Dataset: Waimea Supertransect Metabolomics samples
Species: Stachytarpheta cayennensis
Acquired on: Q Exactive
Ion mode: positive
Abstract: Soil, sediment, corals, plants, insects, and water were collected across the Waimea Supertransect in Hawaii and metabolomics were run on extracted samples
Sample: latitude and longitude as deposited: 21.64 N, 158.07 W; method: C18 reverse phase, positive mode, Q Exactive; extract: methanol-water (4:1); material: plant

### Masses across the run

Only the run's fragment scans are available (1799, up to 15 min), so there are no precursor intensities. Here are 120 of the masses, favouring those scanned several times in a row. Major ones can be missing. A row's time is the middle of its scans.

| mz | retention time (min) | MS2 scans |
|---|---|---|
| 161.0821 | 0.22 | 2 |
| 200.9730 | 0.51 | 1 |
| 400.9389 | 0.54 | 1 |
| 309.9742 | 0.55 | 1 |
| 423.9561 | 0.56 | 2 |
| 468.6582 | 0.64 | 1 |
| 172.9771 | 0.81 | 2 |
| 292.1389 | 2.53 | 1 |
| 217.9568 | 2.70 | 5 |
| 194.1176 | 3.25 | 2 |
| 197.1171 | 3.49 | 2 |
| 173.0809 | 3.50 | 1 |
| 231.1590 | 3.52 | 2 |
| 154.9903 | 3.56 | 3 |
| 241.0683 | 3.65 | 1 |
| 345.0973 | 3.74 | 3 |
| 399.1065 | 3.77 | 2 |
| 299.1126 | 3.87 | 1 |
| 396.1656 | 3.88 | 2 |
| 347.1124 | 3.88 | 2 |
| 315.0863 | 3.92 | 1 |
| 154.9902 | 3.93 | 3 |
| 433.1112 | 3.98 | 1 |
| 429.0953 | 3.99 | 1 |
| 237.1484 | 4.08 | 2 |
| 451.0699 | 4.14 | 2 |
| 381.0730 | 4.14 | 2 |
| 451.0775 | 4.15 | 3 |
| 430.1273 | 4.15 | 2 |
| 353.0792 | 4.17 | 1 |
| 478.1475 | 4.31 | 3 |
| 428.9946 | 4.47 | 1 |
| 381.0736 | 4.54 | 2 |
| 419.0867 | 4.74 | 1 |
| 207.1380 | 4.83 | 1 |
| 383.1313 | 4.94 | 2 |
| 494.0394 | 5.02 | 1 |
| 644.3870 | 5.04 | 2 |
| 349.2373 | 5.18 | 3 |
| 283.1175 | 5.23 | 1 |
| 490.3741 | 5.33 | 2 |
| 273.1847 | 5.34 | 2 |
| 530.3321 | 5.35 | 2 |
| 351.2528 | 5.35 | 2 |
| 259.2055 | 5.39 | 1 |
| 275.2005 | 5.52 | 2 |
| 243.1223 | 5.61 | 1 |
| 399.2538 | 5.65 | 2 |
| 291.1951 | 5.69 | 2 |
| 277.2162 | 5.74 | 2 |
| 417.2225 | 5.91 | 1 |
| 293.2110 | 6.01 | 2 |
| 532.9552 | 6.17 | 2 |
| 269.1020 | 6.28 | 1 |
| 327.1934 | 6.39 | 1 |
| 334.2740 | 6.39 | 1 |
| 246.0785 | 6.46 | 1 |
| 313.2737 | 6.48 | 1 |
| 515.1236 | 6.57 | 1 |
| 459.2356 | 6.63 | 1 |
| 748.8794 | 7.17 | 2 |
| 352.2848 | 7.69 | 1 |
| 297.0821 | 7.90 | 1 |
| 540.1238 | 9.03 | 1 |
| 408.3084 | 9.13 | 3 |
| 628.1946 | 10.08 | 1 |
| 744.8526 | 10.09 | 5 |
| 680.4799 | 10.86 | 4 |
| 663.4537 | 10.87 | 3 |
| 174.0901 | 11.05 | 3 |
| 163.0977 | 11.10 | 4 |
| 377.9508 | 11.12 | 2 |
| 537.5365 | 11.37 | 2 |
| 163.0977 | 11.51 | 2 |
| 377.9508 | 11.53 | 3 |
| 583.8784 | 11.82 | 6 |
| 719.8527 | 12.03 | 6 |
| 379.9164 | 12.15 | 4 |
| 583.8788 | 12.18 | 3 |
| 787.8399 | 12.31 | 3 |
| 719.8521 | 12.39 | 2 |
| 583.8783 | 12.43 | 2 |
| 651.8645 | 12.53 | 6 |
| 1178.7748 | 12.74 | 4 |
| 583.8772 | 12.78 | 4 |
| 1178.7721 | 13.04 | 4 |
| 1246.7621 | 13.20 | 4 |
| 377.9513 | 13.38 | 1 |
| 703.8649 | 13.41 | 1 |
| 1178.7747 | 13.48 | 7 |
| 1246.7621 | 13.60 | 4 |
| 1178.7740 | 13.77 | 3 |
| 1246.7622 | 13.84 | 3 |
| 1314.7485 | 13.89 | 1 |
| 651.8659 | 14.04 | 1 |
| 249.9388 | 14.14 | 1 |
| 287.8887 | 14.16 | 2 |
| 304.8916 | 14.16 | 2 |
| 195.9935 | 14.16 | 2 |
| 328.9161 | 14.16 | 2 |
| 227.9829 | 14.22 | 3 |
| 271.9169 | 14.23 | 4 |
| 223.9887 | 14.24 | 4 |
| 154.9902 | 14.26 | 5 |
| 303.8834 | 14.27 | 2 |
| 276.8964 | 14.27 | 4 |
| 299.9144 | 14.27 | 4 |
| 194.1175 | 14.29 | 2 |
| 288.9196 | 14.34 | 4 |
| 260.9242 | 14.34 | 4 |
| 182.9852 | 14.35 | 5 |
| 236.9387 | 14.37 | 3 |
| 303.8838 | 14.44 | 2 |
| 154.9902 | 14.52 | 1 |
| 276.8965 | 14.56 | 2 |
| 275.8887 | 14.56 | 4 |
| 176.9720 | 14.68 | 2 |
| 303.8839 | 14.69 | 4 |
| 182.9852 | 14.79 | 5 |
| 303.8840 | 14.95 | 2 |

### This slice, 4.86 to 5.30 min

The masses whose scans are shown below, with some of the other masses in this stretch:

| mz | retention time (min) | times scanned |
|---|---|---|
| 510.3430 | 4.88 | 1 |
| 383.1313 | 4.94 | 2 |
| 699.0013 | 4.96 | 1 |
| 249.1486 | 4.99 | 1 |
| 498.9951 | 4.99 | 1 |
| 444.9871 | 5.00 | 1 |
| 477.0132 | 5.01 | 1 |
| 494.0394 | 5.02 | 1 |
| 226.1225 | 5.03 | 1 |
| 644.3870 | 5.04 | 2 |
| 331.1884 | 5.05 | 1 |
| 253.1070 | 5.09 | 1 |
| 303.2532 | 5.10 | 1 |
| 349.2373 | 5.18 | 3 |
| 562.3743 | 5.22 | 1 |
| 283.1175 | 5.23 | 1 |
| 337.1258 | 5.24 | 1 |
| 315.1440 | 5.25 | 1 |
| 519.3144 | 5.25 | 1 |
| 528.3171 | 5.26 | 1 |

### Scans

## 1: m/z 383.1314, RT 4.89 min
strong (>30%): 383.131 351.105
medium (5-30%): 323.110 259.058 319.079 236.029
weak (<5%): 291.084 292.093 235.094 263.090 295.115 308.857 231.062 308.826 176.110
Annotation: Tentative composition C16H24NaO9+.
Peaks: 235.094 C11H16NaO4+; 236.029 C9H9NaO6+•; 263.090 C12H16NaO5+; 291.084 C13H16NaO6+; 323.110 C14H20NaO7+; 351.105 C15H20NaO8+; 383.131 C16H24NaO9+ (precursor)

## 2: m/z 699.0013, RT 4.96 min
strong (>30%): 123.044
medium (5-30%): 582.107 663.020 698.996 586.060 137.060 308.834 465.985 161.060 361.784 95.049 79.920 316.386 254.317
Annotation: Formula: undetermined. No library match.

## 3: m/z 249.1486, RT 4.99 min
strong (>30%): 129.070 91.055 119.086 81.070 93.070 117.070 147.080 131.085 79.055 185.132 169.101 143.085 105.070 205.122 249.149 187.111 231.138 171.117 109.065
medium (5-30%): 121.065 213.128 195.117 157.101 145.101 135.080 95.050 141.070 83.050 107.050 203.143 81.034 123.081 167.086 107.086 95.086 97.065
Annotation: Ion formula C15H21O3+; adduct and structure open.
Peaks: 79.055 C6H7+; 81.034 C5H5O+; 81.070 C6H9+; 83.050 C5H7O+; 91.055 C7H7+; 93.070 C7H9+; 95.050 C6H7O+; 95.086 C7H11+; 97.065 C6H9O+; 105.070 C8H9+; 107.050 C7H7O+; 107.086 C8H11+; 109.065 C7H9O+; 117.070 C9H9+; 119.086 C9H11+; 121.065 C8H9O+; 123.081 C8H11O+; 129.070 C10H9+; 131.085 C10H11+; 135.080 C9H11O+; 143.085 C11H11+; 145.101 C11H13+; 147.080 C10H11O+; 157.101 C12H13+; 167.086 C13H11+; 169.101 C13H13+; 171.117 C13H15+; 185.132 C14H17+; 187.111 C13H15O+; 195.117 C15H15+; 203.143 C14H19O+; 205.122 C13H17O2+; 213.128 C15H17O+; 231.138 C15H19O2+; 249.149 C15H21O3+ (precursor)

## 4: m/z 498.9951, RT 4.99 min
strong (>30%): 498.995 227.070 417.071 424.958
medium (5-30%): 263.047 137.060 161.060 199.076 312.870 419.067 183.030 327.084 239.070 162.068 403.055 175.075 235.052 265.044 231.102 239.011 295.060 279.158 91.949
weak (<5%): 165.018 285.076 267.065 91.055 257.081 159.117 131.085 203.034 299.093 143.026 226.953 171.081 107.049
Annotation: Formula: undetermined. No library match.

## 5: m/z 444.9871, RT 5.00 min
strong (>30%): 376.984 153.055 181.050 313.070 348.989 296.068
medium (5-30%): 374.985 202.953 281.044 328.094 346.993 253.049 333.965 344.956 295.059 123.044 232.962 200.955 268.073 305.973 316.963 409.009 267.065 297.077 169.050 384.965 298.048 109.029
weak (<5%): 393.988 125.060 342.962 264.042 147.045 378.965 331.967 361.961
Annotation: Formula: undetermined. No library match.

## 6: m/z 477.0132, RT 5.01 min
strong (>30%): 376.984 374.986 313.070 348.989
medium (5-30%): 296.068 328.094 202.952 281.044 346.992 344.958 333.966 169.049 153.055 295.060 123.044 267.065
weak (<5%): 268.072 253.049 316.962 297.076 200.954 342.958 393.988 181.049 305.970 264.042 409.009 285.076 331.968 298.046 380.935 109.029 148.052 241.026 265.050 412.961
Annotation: Formula: undetermined. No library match.

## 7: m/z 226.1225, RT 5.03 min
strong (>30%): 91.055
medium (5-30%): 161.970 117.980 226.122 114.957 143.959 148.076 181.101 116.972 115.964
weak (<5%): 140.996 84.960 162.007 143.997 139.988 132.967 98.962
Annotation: Ion formula C15H16NO+; adduct and structure open. Likely class: Benzene and substituted derivatives.
Peaks: 91.055 C7H7+; 148.076 C9H10NO+; 181.101 C14H13+; 226.122 C15H16NO+ (precursor)

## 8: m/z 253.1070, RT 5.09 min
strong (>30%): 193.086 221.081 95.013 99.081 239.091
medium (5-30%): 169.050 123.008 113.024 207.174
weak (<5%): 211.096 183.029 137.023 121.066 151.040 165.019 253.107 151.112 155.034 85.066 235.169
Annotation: Ion formula C13H17O5+; adduct and structure open.
Peaks: 95.013 C5H3O2+; 99.081 C6H11O+; 113.024 C5H5O3+; 137.023 C7H5O3+; 169.050 C8H9O4+; 183.029 C8H7O5+; 193.086 C11H13O3+; 211.096 C11H15O4+; 221.081 C12H13O4+; 239.091 C12H15O5+; 253.107 C13H17O5+ (precursor)

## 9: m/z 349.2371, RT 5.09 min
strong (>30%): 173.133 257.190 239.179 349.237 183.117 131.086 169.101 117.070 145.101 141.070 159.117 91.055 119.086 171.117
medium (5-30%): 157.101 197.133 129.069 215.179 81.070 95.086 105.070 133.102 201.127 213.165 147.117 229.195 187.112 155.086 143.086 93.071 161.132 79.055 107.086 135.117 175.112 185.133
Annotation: Ion formula C21H33O4+; adduct and structure open.
Peaks: 79.055 C6H7+; 81.070 C6H9+; 91.055 C7H7+; 93.071 C7H9+; 95.086 C7H11+; 105.070 C8H9+; 107.086 C8H11+; 117.070 C9H9+; 119.086 C9H11+; 129.069 C10H9+; 131.086 C10H11+; 133.102 C10H13+; 135.117 C10H15+; 141.070 C11H9+; 143.086 C11H11+; 145.101 C11H13+; 147.117 C11H15+; 155.086 C12H11+; 157.101 C12H13+; 159.117 C12H15+; 161.132 C12H17+; 169.101 C13H13+; 171.117 C13H15+; 173.133 C13H17+; 175.112 C12H15O+; 183.117 C14H15+; 185.133 C14H17+; 187.112 C13H15O+; 201.127 C14H17O+; 213.165 C16H21+; 215.179 C16H23+; 229.195 C17H25+; 239.179 C18H23+; 257.190 C18H25O+; 349.237 C21H33O4+ (precursor)

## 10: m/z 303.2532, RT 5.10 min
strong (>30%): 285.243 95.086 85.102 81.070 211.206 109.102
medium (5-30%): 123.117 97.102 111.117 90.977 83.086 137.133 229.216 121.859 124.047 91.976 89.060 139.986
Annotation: Level 3: C17H34O4 | [M+H]+ | MG 14:0 or isomer. The spectrum gives chain length, not branching or attachment site. (monoacylglycerol).
Peaks: 81.070 C6H9+; 83.086 C6H11+; 85.102 C6H13+; 95.086 C7H11+; 97.102 C7H13+; 109.102 C8H13+; 111.117 C8H15+; 123.117 C9H15+; 137.133 C10H17+; 211.206 C14H27O+; 229.216 C14H29O2+; 285.243 C17H33O3+

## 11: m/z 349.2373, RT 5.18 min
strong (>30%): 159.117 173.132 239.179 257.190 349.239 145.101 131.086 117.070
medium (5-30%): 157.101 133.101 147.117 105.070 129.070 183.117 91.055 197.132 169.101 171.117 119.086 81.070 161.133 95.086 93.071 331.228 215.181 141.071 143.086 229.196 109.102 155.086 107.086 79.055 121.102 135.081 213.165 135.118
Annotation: Ion formula C21H33O4+; adduct and structure open.
Peaks: 79.055 C6H7+; 81.070 C6H9+; 91.055 C7H7+; 93.071 C7H9+; 95.086 C7H11+; 105.070 C8H9+; 107.086 C8H11+; 109.102 C8H13+; 117.070 C9H9+; 119.086 C9H11+; 121.102 C9H13+; 129.070 C10H9+; 131.086 C10H11+; 133.101 C10H13+; 135.081 C9H11O+; 135.118 C10H15+; 141.071 C11H9+; 143.086 C11H11+; 145.101 C11H13+; 147.117 C11H15+; 155.086 C12H11+; 157.101 C12H13+; 159.117 C12H15+; 161.133 C12H17+; 169.101 C13H13+; 171.117 C13H15+; 173.132 C13H17+; 183.117 C14H15+; 213.165 C16H21+; 215.181 C16H23+; 229.196 C17H25+; 239.179 C18H23+; 257.190 C18H25O+; 331.228 C21H31O3+; 349.239 C21H33O4+ (precursor)

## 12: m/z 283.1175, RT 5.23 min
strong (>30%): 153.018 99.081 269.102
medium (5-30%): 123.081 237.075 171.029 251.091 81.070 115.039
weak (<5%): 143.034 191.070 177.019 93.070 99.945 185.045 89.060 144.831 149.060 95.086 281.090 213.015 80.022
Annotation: C14H19O6+; most likely C14H18O6 as [M+H]+. No structure assigned.
Peaks: 81.070 C6H9+; 99.081 C6H11O+; 115.039 C5H7O3+; 123.081 C8H11O+; 143.034 C6H7O4+; 153.018 C7H5O4+; 171.029 C7H7O5+; 191.070 C11H11O3+; 251.091 C13H15O5+; 269.102 C13H17O6+

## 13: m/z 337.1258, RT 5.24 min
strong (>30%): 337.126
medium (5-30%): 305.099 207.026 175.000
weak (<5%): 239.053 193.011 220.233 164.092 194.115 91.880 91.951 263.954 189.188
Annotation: Tentative composition C15H22NaO7+.
Peaks: 175.000 C7H4NaO4+; 193.011 C7H6NaO5+; 207.026 C8H8NaO5+; 239.053 C9H12NaO6+; 305.099 C14H18NaO6+; 337.126 C15H22NaO7+ (precursor)

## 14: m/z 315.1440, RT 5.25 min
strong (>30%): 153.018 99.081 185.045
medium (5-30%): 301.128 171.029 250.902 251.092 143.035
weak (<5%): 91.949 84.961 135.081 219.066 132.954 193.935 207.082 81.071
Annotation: Tentative composition C15H23O7+. This ion alone may not settle the call.
Peaks: 99.081 C6H11O+; 143.035 C6H7O4+; 153.018 C7H5O4+; 171.029 C7H7O5+; 185.045 C8H9O5+; 251.092 C13H15O5+; 301.128 C14H21O7+

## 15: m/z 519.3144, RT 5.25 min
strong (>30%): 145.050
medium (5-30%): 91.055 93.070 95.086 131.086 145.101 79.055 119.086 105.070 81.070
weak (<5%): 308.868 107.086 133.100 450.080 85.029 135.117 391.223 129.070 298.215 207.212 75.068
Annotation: Formula: undetermined. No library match.

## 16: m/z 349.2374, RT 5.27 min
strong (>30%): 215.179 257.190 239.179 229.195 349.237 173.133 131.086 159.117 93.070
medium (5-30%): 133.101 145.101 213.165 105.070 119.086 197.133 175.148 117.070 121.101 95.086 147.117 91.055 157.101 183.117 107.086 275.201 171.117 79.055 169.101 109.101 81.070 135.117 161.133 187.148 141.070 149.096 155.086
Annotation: Ion formula C21H33O4+; adduct and structure open.
Peaks: 79.055 C6H7+; 81.070 C6H9+; 91.055 C7H7+; 93.070 C7H9+; 95.086 C7H11+; 105.070 C8H9+; 107.086 C8H11+; 109.101 C8H13+; 117.070 C9H9+; 119.086 C9H11+; 121.101 C9H13+; 131.086 C10H11+; 133.101 C10H13+; 135.117 C10H15+; 141.070 C11H9+; 145.101 C11H13+; 147.117 C11H15+; 149.096 C10H13O+; 155.086 C12H11+; 157.101 C12H13+; 159.117 C12H15+; 161.133 C12H17+; 169.101 C13H13+; 171.117 C13H15+; 173.133 C13H17+; 175.148 C13H19+; 183.117 C14H15+; 187.148 C14H19+; 213.165 C16H21+; 215.179 C16H23+; 229.195 C17H25+; 239.179 C18H23+; 257.190 C18H25O+; 275.201 C18H27O2+; 349.237 C21H33O4+ (precursor)

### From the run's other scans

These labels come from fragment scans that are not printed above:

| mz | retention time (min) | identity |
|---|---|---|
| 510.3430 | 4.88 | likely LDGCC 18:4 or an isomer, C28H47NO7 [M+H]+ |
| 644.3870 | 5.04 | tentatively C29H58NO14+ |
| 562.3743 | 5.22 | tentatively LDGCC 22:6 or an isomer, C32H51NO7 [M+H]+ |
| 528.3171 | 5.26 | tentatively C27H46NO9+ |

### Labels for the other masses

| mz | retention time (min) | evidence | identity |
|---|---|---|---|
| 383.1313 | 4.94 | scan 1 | tentatively C16H24NaO9+ |
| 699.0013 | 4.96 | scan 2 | unassigned |
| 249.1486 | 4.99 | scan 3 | C15H21O3+ |
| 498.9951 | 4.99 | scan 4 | unassigned |
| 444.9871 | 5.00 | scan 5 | unassigned |
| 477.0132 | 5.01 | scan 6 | unassigned |
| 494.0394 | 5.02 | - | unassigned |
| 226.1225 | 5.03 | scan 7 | C15H16NO+ |
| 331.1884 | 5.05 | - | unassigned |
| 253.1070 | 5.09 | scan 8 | C13H17O5+ |
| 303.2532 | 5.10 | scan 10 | tentatively MG 14:0 or an isomer, C17H34O4 [M+H]+ |
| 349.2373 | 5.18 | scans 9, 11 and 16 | C21H33O4+ |
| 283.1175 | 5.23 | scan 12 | probably C14H18O6 [M+H]+ |
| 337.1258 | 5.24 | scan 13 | tentatively C15H22NaO7+ |
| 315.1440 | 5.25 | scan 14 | tentatively C15H23O7+ |
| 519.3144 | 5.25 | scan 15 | unassigned |